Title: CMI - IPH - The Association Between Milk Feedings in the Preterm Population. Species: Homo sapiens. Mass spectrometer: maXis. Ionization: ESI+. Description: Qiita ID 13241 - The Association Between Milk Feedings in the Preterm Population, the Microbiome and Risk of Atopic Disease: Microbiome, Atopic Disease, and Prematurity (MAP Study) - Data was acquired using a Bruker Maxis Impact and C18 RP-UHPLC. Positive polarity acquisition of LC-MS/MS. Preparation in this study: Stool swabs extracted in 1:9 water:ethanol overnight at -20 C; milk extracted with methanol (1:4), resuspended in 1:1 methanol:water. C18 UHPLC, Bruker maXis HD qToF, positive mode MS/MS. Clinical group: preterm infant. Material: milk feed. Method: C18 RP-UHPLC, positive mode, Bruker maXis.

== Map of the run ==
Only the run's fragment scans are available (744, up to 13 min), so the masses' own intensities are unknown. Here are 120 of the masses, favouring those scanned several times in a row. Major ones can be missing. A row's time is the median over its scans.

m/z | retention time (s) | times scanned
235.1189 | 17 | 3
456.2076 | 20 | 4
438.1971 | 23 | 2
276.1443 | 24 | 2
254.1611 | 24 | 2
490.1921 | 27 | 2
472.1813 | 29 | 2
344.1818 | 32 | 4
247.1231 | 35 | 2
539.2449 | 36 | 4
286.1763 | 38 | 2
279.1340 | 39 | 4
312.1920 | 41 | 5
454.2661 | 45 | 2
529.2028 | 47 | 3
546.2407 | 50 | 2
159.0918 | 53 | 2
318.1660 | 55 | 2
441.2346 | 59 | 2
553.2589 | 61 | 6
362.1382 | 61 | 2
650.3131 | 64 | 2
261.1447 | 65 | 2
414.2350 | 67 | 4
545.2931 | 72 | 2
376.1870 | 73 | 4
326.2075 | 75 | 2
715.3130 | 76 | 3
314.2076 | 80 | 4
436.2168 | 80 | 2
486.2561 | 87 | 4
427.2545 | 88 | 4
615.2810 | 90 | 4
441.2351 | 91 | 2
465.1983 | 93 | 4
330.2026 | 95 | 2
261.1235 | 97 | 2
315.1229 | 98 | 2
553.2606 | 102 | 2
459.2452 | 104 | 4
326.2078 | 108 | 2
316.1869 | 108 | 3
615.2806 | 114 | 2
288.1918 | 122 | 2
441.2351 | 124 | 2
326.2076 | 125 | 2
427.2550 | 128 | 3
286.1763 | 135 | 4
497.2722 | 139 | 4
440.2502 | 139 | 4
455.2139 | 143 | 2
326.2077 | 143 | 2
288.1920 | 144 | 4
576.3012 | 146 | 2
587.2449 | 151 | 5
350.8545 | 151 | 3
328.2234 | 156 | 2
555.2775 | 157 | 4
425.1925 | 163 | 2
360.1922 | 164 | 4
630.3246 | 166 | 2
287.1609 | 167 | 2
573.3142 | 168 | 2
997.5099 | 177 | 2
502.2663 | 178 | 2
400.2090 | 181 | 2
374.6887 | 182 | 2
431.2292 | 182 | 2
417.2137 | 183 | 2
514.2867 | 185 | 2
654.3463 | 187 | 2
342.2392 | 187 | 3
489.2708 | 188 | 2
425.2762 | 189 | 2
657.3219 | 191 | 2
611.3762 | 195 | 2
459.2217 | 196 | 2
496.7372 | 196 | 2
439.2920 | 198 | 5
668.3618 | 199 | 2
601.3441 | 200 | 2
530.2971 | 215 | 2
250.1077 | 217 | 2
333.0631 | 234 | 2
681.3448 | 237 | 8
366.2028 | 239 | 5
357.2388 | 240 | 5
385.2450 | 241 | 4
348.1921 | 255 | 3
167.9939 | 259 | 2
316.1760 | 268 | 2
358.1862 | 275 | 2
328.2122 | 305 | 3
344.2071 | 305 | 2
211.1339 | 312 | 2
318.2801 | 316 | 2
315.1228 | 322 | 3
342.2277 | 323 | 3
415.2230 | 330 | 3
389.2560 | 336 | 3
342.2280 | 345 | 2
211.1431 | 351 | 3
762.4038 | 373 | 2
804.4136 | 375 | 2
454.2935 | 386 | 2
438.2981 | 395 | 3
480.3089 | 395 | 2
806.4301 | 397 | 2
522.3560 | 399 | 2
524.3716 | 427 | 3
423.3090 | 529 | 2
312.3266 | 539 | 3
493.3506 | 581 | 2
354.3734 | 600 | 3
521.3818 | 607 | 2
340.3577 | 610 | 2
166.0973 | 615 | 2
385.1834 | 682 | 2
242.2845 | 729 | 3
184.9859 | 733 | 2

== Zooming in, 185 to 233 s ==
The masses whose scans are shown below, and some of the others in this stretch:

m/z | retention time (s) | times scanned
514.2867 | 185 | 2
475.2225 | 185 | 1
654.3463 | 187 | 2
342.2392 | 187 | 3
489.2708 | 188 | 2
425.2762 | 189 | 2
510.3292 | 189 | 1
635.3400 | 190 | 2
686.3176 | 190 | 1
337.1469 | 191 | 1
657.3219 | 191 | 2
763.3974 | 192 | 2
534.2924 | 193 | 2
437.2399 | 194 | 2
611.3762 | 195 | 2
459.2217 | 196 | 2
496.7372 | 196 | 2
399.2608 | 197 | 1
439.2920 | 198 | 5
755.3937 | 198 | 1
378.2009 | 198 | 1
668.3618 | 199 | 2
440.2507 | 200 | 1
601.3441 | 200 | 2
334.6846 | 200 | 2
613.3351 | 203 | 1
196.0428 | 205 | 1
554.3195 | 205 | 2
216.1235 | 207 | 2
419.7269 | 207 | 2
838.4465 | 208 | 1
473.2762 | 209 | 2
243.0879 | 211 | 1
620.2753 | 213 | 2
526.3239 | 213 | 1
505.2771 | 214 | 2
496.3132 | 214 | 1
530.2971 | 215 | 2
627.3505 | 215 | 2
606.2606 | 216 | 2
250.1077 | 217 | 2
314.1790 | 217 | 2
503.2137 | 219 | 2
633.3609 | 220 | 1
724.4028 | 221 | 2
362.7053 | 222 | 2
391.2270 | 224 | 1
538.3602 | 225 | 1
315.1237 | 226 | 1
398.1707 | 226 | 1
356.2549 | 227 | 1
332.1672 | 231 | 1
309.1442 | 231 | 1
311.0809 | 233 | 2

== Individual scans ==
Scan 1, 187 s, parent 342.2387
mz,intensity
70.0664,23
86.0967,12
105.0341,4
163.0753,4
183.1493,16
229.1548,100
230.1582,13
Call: diprotin A, C17H31N3O4, [M+H]+, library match (level 2). SMILES CCC(C)C(N)C(=O)N1CCCC1C(=O)NC(C(=O)O)C(C)CC Isomers are not excluded. (Carboxylic acids and derivatives).
Fragment ions:
  86.0967: C5H12N+
  105.0341: C7H5O+
  163.0753: C10H11O2+
  183.1493: C10H19N2O+
  229.1548: C11H21N2O3+

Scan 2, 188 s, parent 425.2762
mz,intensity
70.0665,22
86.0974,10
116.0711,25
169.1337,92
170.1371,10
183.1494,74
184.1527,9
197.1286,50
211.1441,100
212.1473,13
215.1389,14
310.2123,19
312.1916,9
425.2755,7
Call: C21H37N4O5+; most likely C21H36N4O5 as [M+H]+. No structure assigned. Estimated probability 1.00.
Fragment ions:
  86.0974: C5H12N+
  116.0711: C5H10NO2+
  169.1337: C9H17N2O+
  183.1494: C10H19N2O+
  197.1286: C10H17N2O2+
  211.1441: C11H19N2O2+
  215.1389: C10H19N2O3+
  310.2123: C16H28N3O3+
  312.1916: C15H26N3O4+
  425.2755: C21H37N4O5+ (precursor)
Structure candidates for C21H36N4O5 [M+H]+, most likely first:
  0.14 CC(C)CC(N)C(=O)N1CCCC1C(=O)NC(C(=O)N1CCCC1C(=O)O)C(C)C (in silico)
  0.04 CCC(C)C(N)C(=O)N1CCCC1C(=O)NC(C(=O)N1CCCC1C(=O)O)C(C)C (in silico)
  0.82 something else

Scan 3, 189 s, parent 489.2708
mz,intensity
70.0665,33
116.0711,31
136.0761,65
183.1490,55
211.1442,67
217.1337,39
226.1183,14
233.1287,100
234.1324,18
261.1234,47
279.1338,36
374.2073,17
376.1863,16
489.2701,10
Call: Tentatively CC(C)CC(N)C(=O)N1CCCC1C(=O)NC(Cc1ccc(O)cc1)C(=O)N1CCCC1C(=O)O or a related isomer (C25H36N4O6, [M+H]+). Estimated probability 0.52. Class: Polypeptides.
Fragment ions:
  116.0711: C5H10NO2+
  136.0761: C8H10NO+
  183.1490: C10H19N2O+
  211.1442: C11H19N2O2+
  217.1337: C13H17N2O+
  226.1183: C10H16N3O3+
  233.1287: C13H17N2O2+
  261.1234: C14H17N2O3+
  279.1338: C14H19N2O4+
  374.2073: C20H28N3O4+
  376.1863: C19H26N3O5+
  489.2701: C25H37N4O6+ (precursor)
Structure candidates for C25H36N4O6 [M+H]+, most likely first:
  0.34 CC(C)CC(N)C(=O)N1CCCC1C(=O)NC(Cc1ccc(O)cc1)C(=O)N1CCCC1C(=O)O
  0.06 CCC(C)C(N)C(=O)N1CCCC1C(=O)NC(Cc1ccc(O)cc1)C(=O)N1CCCC1C(=O)O (in silico)
  0.60 something else

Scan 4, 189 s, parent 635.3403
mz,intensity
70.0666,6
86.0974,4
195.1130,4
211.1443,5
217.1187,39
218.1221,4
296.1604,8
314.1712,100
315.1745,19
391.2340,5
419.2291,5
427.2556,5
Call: C30H47N6O9+; most likely C30H46N6O9 as [M+H]+. No structure assigned. Estimated probability 0.93.
Fragment ions:
  86.0974: C5H12N+
  195.1130: C10H15N2O2+
  211.1443: C11H19N2O2+
  217.1187: C9H17N2O4+
  296.1604: C14H22N3O4+
  314.1712: C14H24N3O5+
  427.2556: C20H35N4O6+
Structure candidates for C30H46N6O9 [M+H]+, most likely first:
  0.13 CC(C)CC(NC(=O)C1CCCN1C(=O)C1CCC(=O)N1)C(=O)N1CCCC1C(=O)N1CCCC1C(=O)NC(C(=O)O)C(C)O (in silico)
  0.03 CCC(C)C(NC(=O)C1CCCN1C(=O)C1CCC(=O)N1)C(=O)N1CCCC1C(=O)N1CCCC1C(=O)NC(C(=O)O)C(C)O (in silico)
  0.84 something else

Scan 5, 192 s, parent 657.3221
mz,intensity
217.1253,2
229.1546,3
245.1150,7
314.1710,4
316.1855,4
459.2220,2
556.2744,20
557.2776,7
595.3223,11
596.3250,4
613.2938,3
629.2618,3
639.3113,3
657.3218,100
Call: Elutes with scan 4, and together they fit one molecule, C30H46N6O9, as [M+H]+ there and [M+Na]+ here. The ion is then C30H46N6NaO9+.
Fragment ions:
  229.1546: C11H21N2O3+
  314.1710: C14H24N3O5+
  316.1855: C12H27N3NaO5+
  556.2744: C26H39N5NaO7+
  595.3223: C29H44N6NaO6+ (CH2O3 lost)
  639.3113: C30H44N6NaO8+ (H2O lost)
  657.3218: C30H46N6NaO9+ (precursor)

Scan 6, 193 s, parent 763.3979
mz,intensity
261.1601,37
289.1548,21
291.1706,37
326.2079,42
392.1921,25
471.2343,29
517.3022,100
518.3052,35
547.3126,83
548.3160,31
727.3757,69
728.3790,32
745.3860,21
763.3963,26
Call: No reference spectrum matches. Formula: undetermined.

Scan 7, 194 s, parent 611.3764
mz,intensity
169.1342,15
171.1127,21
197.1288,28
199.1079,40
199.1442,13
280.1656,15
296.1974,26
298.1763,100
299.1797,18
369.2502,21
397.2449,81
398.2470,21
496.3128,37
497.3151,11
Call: C29H51N6O8+; most likely C29H50N6O8 as [M+H]+. No structure assigned. Estimated probability 0.93. Class: Polypeptides.
Fragment ions:
  169.1342: C9H17N2O+
  171.1127: C8H15N2O2+
  197.1288: C10H17N2O2+
  199.1079: C9H15N2O3+
  199.1442: C10H19N2O2+
  280.1656: C14H22N3O3+
  296.1974: C15H26N3O3+
  298.1763: C14H24N3O4+
  397.2449: C19H33N4O5+
  496.3128: C24H42N5O6+
Structure candidates for C29H50N6O8 [M+H]+, most likely first:
  0.19 CC(C)C(NC(=O)C(NC(=O)C1CCCN1C(=O)C(N)C(C)O)C(C)C)C(=O)NC(C(=O)N1CCCC1C(=O)O)C(C)C (in silico)
  0.81 something else

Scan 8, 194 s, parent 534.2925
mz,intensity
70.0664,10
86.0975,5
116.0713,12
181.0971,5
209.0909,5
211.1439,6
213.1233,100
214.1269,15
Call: C26H40N5O7+; most likely C26H39N5O7 as [M+H]+. No structure assigned. Estimated probability 0.96.
Fragment ions:
  86.0975: C5H12N+
  116.0713: C5H10NO2+
  181.0971: C9H13N2O2+
  211.1439: C11H19N2O2+
  213.1233: C10H17N2O3+

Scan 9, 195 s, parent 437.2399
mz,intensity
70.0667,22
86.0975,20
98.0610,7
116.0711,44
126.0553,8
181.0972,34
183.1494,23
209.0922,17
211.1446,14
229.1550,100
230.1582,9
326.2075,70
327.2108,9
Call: C21H33N4O6+; most likely C21H32N4O6 as [M+H]+. No structure assigned. Estimated probability 0.98. Class: Polypeptides.
Fragment ions:
  86.0975: C5H12N+
  98.0610: C5H8NO+
  116.0711: C5H10NO2+
  126.0553: C6H8NO2+
  181.0972: C9H13N2O2+
  183.1494: C10H19N2O+
  209.0922: C10H13N2O3+
  211.1446: C11H19N2O2+
  229.1550: C11H21N2O3+
  326.2075: C16H28N3O4+
Structure candidates for C21H32N4O6 [M+H]+, most likely first:
  0.08 CC(C)CC(NC(=O)C1CCCN1C(=O)C1CCC(=O)N1)C(=O)N1CCCC1C(=O)O (in silico)
  0.04 CCC(C)C(NC(=O)C1CCCN1C(=O)C1CCCN1C(=O)C1CCC(=O)N1)C(=O)O (in silico)
  0.88 something else

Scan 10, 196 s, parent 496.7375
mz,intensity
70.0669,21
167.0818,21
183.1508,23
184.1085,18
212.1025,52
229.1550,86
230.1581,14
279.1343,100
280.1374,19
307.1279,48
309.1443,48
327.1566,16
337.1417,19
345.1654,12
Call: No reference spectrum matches. Formula: undetermined. Fragments with one fitting formula: 167.0818 C8H11N2O2+.

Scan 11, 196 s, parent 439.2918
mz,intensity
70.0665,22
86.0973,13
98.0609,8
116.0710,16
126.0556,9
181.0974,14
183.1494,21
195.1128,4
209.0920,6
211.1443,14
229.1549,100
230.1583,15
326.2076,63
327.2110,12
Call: C22H39N4O5+; most likely C22H38N4O5 as [M+H]+. No structure assigned. Estimated probability 0.99.
Fragment ions:
  86.0973: C5H12N+
  98.0609: C5H8NO+
  116.0710: C5H10NO2+
  126.0556: C6H8NO2+
  181.0974: C9H13N2O2+
  183.1494: C10H19N2O+
  195.1128: C10H15N2O2+
  209.0920: C10H13N2O3+
  211.1443: C11H19N2O2+
  229.1549: C11H21N2O3+
  326.2076: C16H28N3O4+
Structure candidates for C22H38N4O5 [M+H]+, most likely first:
  0.13 CC(C)CC(N)C(=O)N1CCCC1C(=O)N1CCCC1C(=O)NC(CC(C)C)C(=O)O
  0.06 CCC(C)C(N)C(=O)N1CCCC1C(=O)N1CCCC1C(=O)NC(CC(C)C)C(=O)O (in silico)
  0.05 CCC(C)C(N)C(=O)N1CCCC1C(=O)N1CCCC1C(=O)NC(C(=O)O)C(C)CC (in silico)
  0.04 CCC(C)C(NC(=O)C1CCCN1C(=O)C1CCCN1C(=O)C(N)CC(C)C)C(=O)O (in silico)
  0.72 something else

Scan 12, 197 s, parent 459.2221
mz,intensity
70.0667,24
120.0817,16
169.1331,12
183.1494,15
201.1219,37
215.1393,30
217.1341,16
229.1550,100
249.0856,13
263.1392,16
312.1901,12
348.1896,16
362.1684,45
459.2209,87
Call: Comes out with scan 9, and together they fit one molecule, C21H32N4O6, as [M+H]+ there and [M+Na]+ here. The ion is then C21H32N4NaO6+.
Fragment ions:
  120.0817: C8H10N+
  169.1331: C9H17N2O+
  183.1494: C10H19N2O+
  201.1219: C7H18N2NaO3+
  215.1393: C10H19N2O3+
  217.1341: C13H17N2O+
  229.1550: C11H21N2O3+
  249.0856: C10H14N2NaO4+
  263.1392: C14H19N2O3+
  312.1901: C13H27N3NaO4+
  348.1896: C16H27N3NaO4+
  362.1684: C16H25N3NaO5+ (C5H7NO lost)
  459.2209: C21H32N4NaO6+ (precursor)
Structure candidates for C21H32N4O6 [M+Na]+, most likely first:
  0.08 CC(C)CC(NC(=O)C1CCCN1C(=O)C1CCC(=O)N1)C(=O)N1CCCC1C(=O)O (in silico)
  0.07 CCC(C)C(NC(=O)C1CCCN1C(=O)C1CCC(=O)N1)C(=O)N1CCCC1C(=O)O (in silico)
  0.85 something else

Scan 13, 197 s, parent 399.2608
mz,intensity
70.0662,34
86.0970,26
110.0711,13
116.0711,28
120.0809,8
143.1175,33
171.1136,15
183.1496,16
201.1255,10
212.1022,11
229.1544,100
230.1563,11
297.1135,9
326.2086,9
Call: C19H35N4O5+; most likely C19H34N4O5 as [M+H]+. No structure assigned. A better scan would help confirm this. Estimated probability 0.87.
Fragment ions:
  70.0662: C4H8N+
  86.0970: C5H12N+
  110.0711: C5H8N3+
  116.0711: C5H10NO2+
  120.0809: C8H10N+
  143.1175: C7H15N2O+
  171.1136: C8H15N2O2+
  183.1496: C10H19N2O+
  229.1544: C11H21N2O3+
  326.2086: C16H28N3O4+ (C3H7NO lost)

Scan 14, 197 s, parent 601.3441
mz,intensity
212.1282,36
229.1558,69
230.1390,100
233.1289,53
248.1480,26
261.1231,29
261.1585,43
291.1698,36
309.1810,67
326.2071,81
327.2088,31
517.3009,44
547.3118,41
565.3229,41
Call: C28H49N4O10+; most likely C28H48N4O10 as [M+H]+. No structure assigned. Estimated probability 0.94. Class: Polypeptides.
Fragment ions:
  212.1282: C11H18NO3+
  229.1558: C11H21N2O3+
  230.1390: C11H20NO4+
  233.1289: C13H17N2O2+
  261.1231: C14H17N2O3+
  309.1810: C16H25N2O4+
  326.2071: C16H28N3O4+
  517.3009: C26H45O10+ (C2H4N4 lost)
  565.3229: C28H45N4O8+ (2 H2O lost)

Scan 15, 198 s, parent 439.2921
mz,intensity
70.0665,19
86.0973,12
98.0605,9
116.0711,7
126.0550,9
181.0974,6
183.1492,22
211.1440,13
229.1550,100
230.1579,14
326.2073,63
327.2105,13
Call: C22H39N4O5+; most likely C22H38N4O5 as [M+H]+. No structure assigned. Estimated probability 1.00.
Fragment ions:
  86.0973: C5H12N+
  98.0605: C5H8NO+
  116.0711: C5H10NO2+
  126.0550: C6H8NO2+
  181.0974: C9H13N2O2+
  183.1492: C10H19N2O+
  211.1440: C11H19N2O2+
  229.1550: C11H21N2O3+
  326.2073: C16H28N3O4+
Structure candidates for C22H38N4O5 [M+H]+, most likely first:
  0.13 CC(C)CC(N)C(=O)N1CCCC1C(=O)N1CCCC1C(=O)NC(CC(C)C)C(=O)O
  0.06 CCC(C)C(N)C(=O)N1CCCC1C(=O)N1CCCC1C(=O)NC(CC(C)C)C(=O)O (in silico)
  0.05 CCC(C)C(N)C(=O)N1CCCC1C(=O)N1CCCC1C(=O)NC(C(=O)O)C(C)CC (in silico)
  0.04 CCC(C)C(NC(=O)C1CCCN1C(=O)C1CCCN1C(=O)C(N)CC(C)C)C(=O)O (in silico)
  0.72 something else

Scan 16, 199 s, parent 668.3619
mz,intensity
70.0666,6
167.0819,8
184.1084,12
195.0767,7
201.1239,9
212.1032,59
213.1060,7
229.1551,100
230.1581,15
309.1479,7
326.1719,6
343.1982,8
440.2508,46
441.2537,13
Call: C30H50N7O10+; most likely C30H49N7O10 as [M+H]+. No structure assigned. Estimated probability 1.00. Class: Peptidomimetics.
Fragment ions:
  167.0819: C8H11N2O2+
  184.1084: C8H14N3O2+
  195.0767: C9H11N2O3+
  201.1239: C9H17N2O3+
  212.1032: C9H14N3O3+
  229.1551: C11H21N2O3+
  343.1982: C15H27N4O5+

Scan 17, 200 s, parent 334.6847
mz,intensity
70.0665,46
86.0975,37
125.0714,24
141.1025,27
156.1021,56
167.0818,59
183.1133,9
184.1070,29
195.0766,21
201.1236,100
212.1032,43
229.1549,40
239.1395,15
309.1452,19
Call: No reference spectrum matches. Formula: undetermined. Fragments with one fitting formula: 125.0714 C6H9N2O+.

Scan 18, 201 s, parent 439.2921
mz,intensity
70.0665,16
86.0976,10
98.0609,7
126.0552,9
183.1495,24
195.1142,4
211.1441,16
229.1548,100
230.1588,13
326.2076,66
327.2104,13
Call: C22H39N4O5+; most likely C22H38N4O5 as [M+H]+. No structure assigned. Estimated probability 0.97. Class: Polypeptides.
Fragment ions:
  86.0976: C5H12N+
  98.0609: C5H8NO+
  126.0552: C6H8NO2+
  183.1495: C10H19N2O+
  195.1142: C10H15N2O2+
  211.1441: C11H19N2O2+
  229.1548: C11H21N2O3+
  326.2076: C16H28N3O4+
Structure candidates for C22H38N4O5 [M+H]+, most likely first:
  0.09 CC(C)CC(N)C(=O)N1CCCC1C(=O)N1CCCC1C(=O)NC(CC(C)C)C(=O)O
  0.07 CCC(C)C(N)C(=O)N1CCCC1C(=O)N1CCCC1C(=O)NC(CC(C)C)C(=O)O (in silico)
  0.04 CCC(C)C(NC(=O)C1CCCN1C(=O)C1CCCN1C(=O)C(N)CC(C)C)C(=O)O (in silico)
  0.04 CCC(C)C(N)C(=O)N1CCCC1C(=O)N1CCCC1C(=O)NC(C(=O)O)C(C)CC (in silico)
  0.76 something else

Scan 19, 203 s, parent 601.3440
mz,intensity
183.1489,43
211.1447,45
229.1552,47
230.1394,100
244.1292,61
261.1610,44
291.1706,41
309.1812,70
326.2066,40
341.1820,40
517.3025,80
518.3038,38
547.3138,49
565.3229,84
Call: C28H49N4O10+; most likely C28H48N4O10 as [M+H]+. No structure assigned. Estimated probability 0.72.
Fragment ions:
  183.1489: C10H19N2O+
  211.1447: C11H19N2O2+
  229.1552: C11H21N2O3+
  230.1394: C11H20NO4+
  244.1292: C10H18N3O4+
  261.1610: C15H21N2O2+
  291.1706: C16H23N2O3+
  309.1812: C16H25N2O4+
  547.3138: C28H43N4O7+ (3 H2O lost)
  565.3229: C28H45N4O8+ (2 H2O lost)

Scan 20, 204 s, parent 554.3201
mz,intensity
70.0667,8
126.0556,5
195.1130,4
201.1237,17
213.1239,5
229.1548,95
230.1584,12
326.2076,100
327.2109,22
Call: C26H44N5O8+; most likely C26H43N5O8 as [M+H]+. No structure assigned. Estimated probability 0.92. Class: Polypeptides.
Fragment ions:
  126.0556: C6H8NO2+
  195.1130: C10H15N2O2+
  201.1237: C9H17N2O3+
  213.1239: C10H17N2O3+
  229.1548: C11H21N2O3+
  326.2076: C16H28N3O4+
Structure candidates for C26H43N5O8 [M+H]+, most likely first:
  0.08 CCC(C)C(NC(=O)C1CCCN1C(=O)C1CCCN1C(=O)C(NC(=O)C(N)CC(=O)O)C(C)CC)C(=O)O (in silico)
  0.03 CCC(C)C(NC(=O)C(N)CC(=O)O)C(=O)N1CCCC1C(=O)N1CCCC1C(=O)NC(CC(C)C)C(=O)O (in silico)
  0.89 something else

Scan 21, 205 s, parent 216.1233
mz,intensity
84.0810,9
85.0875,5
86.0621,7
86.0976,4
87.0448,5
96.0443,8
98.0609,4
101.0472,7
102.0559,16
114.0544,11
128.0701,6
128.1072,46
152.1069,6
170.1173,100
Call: C10H18NO4+; most likely C10H17NO4 as [M+H]+. No structure assigned. Estimated probability 0.95. Class: Carboxylic acids and derivatives.
Fragment ions:
  84.0810: C5H10N+
  87.0448: C4H7O2+
  96.0443: C5H6NO+
  98.0609: C5H8NO+
  102.0559: C4H8NO2+
  114.0544: C5H8NO2+
  128.0701: C6H10NO2+ (C4H8O2 lost)
  128.1072: C7H14NO+ (C3H4O3 lost)
  152.1069: C9H14NO+ (CH2O2 + H2O lost)
  170.1173: C9H16NO2+ (CH2O2 lost)

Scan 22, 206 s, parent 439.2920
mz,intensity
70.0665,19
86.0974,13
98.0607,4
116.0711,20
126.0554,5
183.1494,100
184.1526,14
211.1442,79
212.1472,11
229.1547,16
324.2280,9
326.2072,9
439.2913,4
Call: C22H39N4O5+; most likely C22H38N4O5 as [M+H]+. No structure assigned. Estimated probability 0.97. Class: Polypeptides.
Fragment ions:
  86.0974: C5H12N+
  98.0607: C5H8NO+
  116.0711: C5H10NO2+
  126.0554: C6H8NO2+
  183.1494: C10H19N2O+
  211.1442: C11H19N2O2+
  229.1547: C11H21N2O3+
  324.2280: C17H30N3O3+
  326.2072: C16H28N3O4+
  439.2913: C22H39N4O5+ (precursor)
Structure candidates for C22H38N4O5 [M+H]+, most likely first:
  0.07 CC(C)CC(N)C(=O)N1CCCC1C(=O)NC(CC(C)C)C(=O)N1CCCC1C(=O)O (in silico)
  0.04 CCC(C)C(N)C(=O)N1CCCC1C(=O)NC(CC(C)C)C(=O)N1CCCC1C(=O)O (in silico)
  0.03 CCC(C)C(NC(=O)C1CCCN1C(=O)C(N)CC(C)C)C(=O)N1CCCC1C(=O)O (in silico)
  0.86 something else

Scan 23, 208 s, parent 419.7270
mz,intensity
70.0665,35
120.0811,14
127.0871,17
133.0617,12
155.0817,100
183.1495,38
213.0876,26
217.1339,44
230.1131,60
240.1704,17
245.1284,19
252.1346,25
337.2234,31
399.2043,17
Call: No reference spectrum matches. Formula: undetermined. Fragments with one fitting formula: 155.0817 C7H11N2O2+, 127.0871 C6H11N2O+, 120.0811 C8H10N+.

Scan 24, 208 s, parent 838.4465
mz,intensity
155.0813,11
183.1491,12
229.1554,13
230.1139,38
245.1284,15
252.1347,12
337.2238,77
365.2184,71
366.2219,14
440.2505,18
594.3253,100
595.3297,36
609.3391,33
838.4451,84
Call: Tentatively CCC(C)C(NC(=O)C1CCCN1C(=O)CNC(=O)C1CCCN1C(=O)C(Cc1ccccc1)NC(=O)C1CCCN1)C(=O)N1CCCC1C(=O)NC(CC(N)=O)C(=O)O or a related isomer (C41H59N9O10, [M+H]+). Estimated probability 0.52. Class: Peptidomimetics.
Fragment ions:
  155.0813: C7H11N2O2+
  183.1491: C10H19N2O+
  229.1554: C11H21N2O3+
  230.1139: C9H16N3O4+
  245.1284: C14H17N2O2+
  252.1347: C12H18N3O3+
  594.3253: C27H44N7O8+
  838.4451: C41H60N9O10+ (precursor)

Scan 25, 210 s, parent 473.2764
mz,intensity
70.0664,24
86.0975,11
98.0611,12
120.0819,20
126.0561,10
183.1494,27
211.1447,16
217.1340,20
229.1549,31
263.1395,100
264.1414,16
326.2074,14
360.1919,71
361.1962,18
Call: C25H37N4O5+; most likely C25H36N4O5 as [M+H]+. No structure assigned. Estimated probability 0.99. Class: Polypeptides.
Fragment ions:
  86.0975: C5H12N+
  98.0611: C5H8NO+
  120.0819: C8H10N+
  126.0561: C6H8NO2+
  183.1494: C10H19N2O+
  211.1447: C11H19N2O2+
  217.1340: C13H17N2O+
  229.1549: C11H21N2O3+
  263.1395: C14H19N2O3+
  326.2074: C16H28N3O4+
  360.1919: C19H26N3O4+
Structure candidates for C25H36N4O5 [M+H]+, most likely first:
  0.06 CCC(C)C(N)C(=O)N1CCCC1C(=O)N1CCCC1C(=O)NC(Cc1ccccc1)C(=O)O (in silico)
  0.05 CC(C)CC(N)C(=O)N1CCCC1C(=O)N1CCCC1C(=O)NC(Cc1ccccc1)C(=O)O (in silico)
  0.89 something else

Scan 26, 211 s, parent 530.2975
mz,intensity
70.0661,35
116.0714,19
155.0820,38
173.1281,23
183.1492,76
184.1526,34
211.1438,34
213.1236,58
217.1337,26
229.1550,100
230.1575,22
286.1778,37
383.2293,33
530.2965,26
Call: Tentative composition C27H40N5O6+. Estimated probability 0.54.
Fragment ions:
  70.0661: C4H8N+
  116.0714: C5H10NO2+
  155.0820: C7H11N2O2+
  173.1281: C8H17N2O2+
  183.1492: C10H19N2O+
  211.1438: C11H19N2O2+
  213.1236: C10H17N2O3+
  217.1337: C13H17N2O+
  229.1550: C11H21N2O3+
  383.2293: C18H31N4O5+
  530.2965: C27H40N5O6+ (precursor)
Structure candidates for C27H39N5O6 [M+H]+, most likely first:
  0.15 CCC(C)C(NC(=O)C1CCCN1C(=O)C(Cc1ccccc1)NC(=O)C1CCCN1C(=O)CN)C(=O)O
  0.07 CCC(C)C(NC(=O)C1CCCN1C(=O)CNC(=O)C1CCCN1C(=O)C(N)Cc1ccccc1)C(=O)O
  0.78 something else

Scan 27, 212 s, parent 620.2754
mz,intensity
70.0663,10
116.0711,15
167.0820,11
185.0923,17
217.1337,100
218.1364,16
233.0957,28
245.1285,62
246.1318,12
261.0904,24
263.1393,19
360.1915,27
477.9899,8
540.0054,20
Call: C29H42N5O8S+; most likely C29H41N5O8S as [M+H]+. No structure assigned. Estimated probability 0.99. Class: Polypeptides.
Fragment ions:
  116.0711: C5H10NO2+
  167.0820: C8H11N2O2+
  185.0923: C8H13N2O3+
  217.1337: C13H17N2O+
  245.1285: C14H17N2O2+
  261.0904: C10H17N2O4S+
  263.1393: C14H19N2O3+
Structure candidates for C29H41N5O8S [M+H]+, most likely first:
  0.23 CSCCC(NC(=O)C(N)CCC(=O)O)C(=O)N1CCCC1C(=O)NC(Cc1ccccc1)C(=O)N1CCCC1C(=O)O (in silico)
  0.77 something else

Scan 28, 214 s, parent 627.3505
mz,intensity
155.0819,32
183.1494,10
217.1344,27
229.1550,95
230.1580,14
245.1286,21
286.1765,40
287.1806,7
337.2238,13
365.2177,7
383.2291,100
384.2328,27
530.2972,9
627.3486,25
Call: [M+H]+ of C32H46N6O7; probably Isoleucine, L-prolyl-phenylalanyl-prolylglycyl-prolyl-, CCC(C)C(NC(=O)C1CCCN1C(=O)CNC(=O)C1CCCN1C(=O)C(Cc1ccccc1)NC(=O)C1CCCN1)C(=O)O or a near isomer. Estimated probability 0.70. Class: Polypeptides.
Fragment ions:
  155.0819: C7H11N2O2+
  183.1494: C10H19N2O+
  217.1344: C13H17N2O+
  229.1550: C11H21N2O3+
  245.1286: C14H17N2O2+
  286.1765: C13H24N3O4+
  365.2177: C18H29N4O4+
  383.2291: C18H31N4O5+
  530.2972: C27H40N5O6+ (C5H7NO lost)
  627.3486: C32H47N6O7+ (precursor)

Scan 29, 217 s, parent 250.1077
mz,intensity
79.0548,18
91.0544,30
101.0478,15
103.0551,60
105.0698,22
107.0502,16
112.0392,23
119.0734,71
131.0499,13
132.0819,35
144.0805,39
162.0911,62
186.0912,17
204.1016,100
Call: C13H16NO4+; most likely C13H15NO4 as [M+H]+. No structure assigned. Estimated probability 0.82. Class: Carboxylic acids and derivatives.
Fragment ions:
  79.0548: C6H7+
  91.0544: C7H7+
  103.0551: C8H7+
  105.0698: C8H9+
  107.0502: C7H7O+
  112.0392: C5H6NO2+
  119.0734: C8H9N+•
  131.0499: C9H7O+
  132.0819: C9H10N+
  144.0805: C10H10N+
  162.0911: C10H12NO+ (C3H4O3 lost)
  186.0912: C12H12NO+ (CH2O2 + H2O lost)
  204.1016: C12H14NO2+ (CH2O2 lost)
Structure candidates for C13H15NO4 [M+H]+, most likely first:
  0.23 2-(4-hydroxy-2-oxopyrrolidin-1-yl)-3-phenylpropanoic acid, O=C(O)C(Cc1ccccc1)N1CC(O)CC1=O
  0.77 something else

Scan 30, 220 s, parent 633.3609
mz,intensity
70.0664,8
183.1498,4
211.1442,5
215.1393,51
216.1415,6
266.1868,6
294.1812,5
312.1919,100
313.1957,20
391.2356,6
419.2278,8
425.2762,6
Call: C31H49N6O8+; most likely C31H48N6O8 as [M+H]+. No structure assigned. Estimated probability 0.80.
Fragment ions:
  183.1498: C10H19N2O+
  211.1442: C11H19N2O2+
  215.1393: C10H19N2O3+
  266.1868: C14H24N3O2+
  294.1812: C15H24N3O3+
  312.1919: C15H26N3O4+
  391.2356: C20H31N4O4+
  425.2762: C21H37N4O5+

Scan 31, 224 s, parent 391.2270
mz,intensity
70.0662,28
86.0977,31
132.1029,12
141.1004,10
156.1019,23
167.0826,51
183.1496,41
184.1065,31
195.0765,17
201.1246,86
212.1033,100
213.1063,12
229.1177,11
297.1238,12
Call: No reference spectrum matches. Formula: undetermined. Fragments with one fitting formula: 156.1019 C8H14NO2+.

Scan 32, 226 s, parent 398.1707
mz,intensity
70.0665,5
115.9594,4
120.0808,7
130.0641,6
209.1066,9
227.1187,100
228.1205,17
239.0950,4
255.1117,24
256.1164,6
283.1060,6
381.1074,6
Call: C21H24N3O5+; most likely C21H23N3O5 as [M+H]+. No structure assigned. Estimated probability 0.80.
Fragment ions:
  120.0808: C8H10N+
  227.1187: C14H15N2O+
Structure candidates for C21H23N3O5 [M+H]+, most likely first:
  0.21 O=C(Cc1c[nH]c2ccccc12)C(=O)N1CCCC1C(=O)N1CCCC1C(=O)O (in silico)
  0.79 something else

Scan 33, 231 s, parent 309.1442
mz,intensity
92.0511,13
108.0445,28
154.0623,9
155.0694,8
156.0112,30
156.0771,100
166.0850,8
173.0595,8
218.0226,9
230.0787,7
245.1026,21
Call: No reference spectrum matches. Formula: undetermined. Fragments with one fitting formula: 156.0771 C6H10N3O2+, 108.0445 C6H6NO+.

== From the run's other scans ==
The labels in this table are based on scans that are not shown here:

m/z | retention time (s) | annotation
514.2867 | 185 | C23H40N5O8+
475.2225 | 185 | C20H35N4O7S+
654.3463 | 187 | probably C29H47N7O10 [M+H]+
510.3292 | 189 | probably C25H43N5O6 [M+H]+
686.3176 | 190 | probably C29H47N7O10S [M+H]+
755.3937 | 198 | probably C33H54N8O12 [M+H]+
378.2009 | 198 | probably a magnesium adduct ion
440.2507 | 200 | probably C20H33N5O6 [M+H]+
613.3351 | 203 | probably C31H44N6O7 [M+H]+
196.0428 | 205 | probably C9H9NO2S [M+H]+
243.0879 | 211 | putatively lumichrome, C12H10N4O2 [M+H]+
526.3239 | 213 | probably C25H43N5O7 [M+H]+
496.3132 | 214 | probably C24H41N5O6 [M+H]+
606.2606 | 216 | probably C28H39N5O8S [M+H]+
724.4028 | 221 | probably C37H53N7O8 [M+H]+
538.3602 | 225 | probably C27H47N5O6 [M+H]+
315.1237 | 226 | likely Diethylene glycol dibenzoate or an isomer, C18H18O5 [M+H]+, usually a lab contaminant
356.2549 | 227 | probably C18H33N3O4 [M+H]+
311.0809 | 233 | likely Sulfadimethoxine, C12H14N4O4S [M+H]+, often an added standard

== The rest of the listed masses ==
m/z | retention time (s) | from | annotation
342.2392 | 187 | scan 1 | putatively diprotin A or an isomer, C17H31N3O4 [M+H]+
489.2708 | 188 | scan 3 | tentatively CC(C)CC(N)C(=O)N1CCCC1C(=O)NC(Cc1ccc(O)cc1)C(=O)N1CCCC1C(=O)O or an isomer, C25H36N4O6 [M+H]+
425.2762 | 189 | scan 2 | probably C21H36N4O5 [M+H]+
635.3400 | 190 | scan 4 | probably C30H46N6O9 [M+H]+
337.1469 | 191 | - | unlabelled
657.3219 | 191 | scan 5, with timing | probably [M+Na]+ of the molecule that gives 635.3400 (C30H46N6O9)
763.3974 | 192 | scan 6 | unlabelled
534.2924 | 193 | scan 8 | probably C26H39N5O7 [M+H]+
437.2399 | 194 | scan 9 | probably C21H32N4O6 [M+H]+
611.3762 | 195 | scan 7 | probably C29H50N6O8 [M+H]+
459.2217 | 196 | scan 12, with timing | probably [M+Na]+ of the molecule that gives 437.2399 (C21H32N4O6)
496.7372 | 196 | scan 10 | unlabelled
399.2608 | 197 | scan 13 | probably C19H34N4O5 [M+H]+
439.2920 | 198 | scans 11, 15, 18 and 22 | probably C22H38N4O5 [M+H]+
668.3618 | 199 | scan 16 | probably C30H49N7O10 [M+H]+
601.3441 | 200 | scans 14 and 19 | probably C28H48N4O10 [M+H]+
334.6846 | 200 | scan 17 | unlabelled
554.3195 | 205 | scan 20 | probably C26H43N5O8 [M+H]+
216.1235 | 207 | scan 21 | probably C10H17NO4 [M+H]+
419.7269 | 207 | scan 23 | unlabelled
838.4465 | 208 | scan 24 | tentatively CCC(C)C(NC(=O)C1CCCN1C(=O)CNC(=O)C1CCCN1C(=O)C(Cc1ccccc1)NC(=O)C1CCCN1)C(=O)N1CCCC1C(=O)NC(CC(N)=O)C(=O)O or an isomer, C41H59N9O10 [M+H]+
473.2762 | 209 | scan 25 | probably C25H36N4O5 [M+H]+
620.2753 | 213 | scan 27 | probably C29H41N5O8S [M+H]+
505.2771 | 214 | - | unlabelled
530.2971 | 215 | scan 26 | tentatively C27H40N5O6+
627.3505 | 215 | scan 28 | likely Isoleucine, L-prolyl-phenylalanyl-prolylglycyl-prolyl- or an isomer, C32H46N6O7 [M+H]+
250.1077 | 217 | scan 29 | probably C13H15NO4 [M+H]+
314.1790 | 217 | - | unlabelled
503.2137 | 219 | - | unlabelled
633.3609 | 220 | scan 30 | probably C31H48N6O8 [M+H]+
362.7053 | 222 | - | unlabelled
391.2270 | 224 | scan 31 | unlabelled
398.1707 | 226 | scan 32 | probably C21H23N3O5 [M+H]+
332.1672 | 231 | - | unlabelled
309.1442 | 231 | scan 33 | unlabelled

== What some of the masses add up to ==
- At 190 s, 2 masses probably come from one molecule, C30H46N6O9: 635.3400 [M+H]+ and 657.3219 [M+Na]+.
- At 194 s, 2 masses probably come from one molecule, C21H32N4O6: 437.2399 [M+H]+ and 459.2217 [M+Na]+.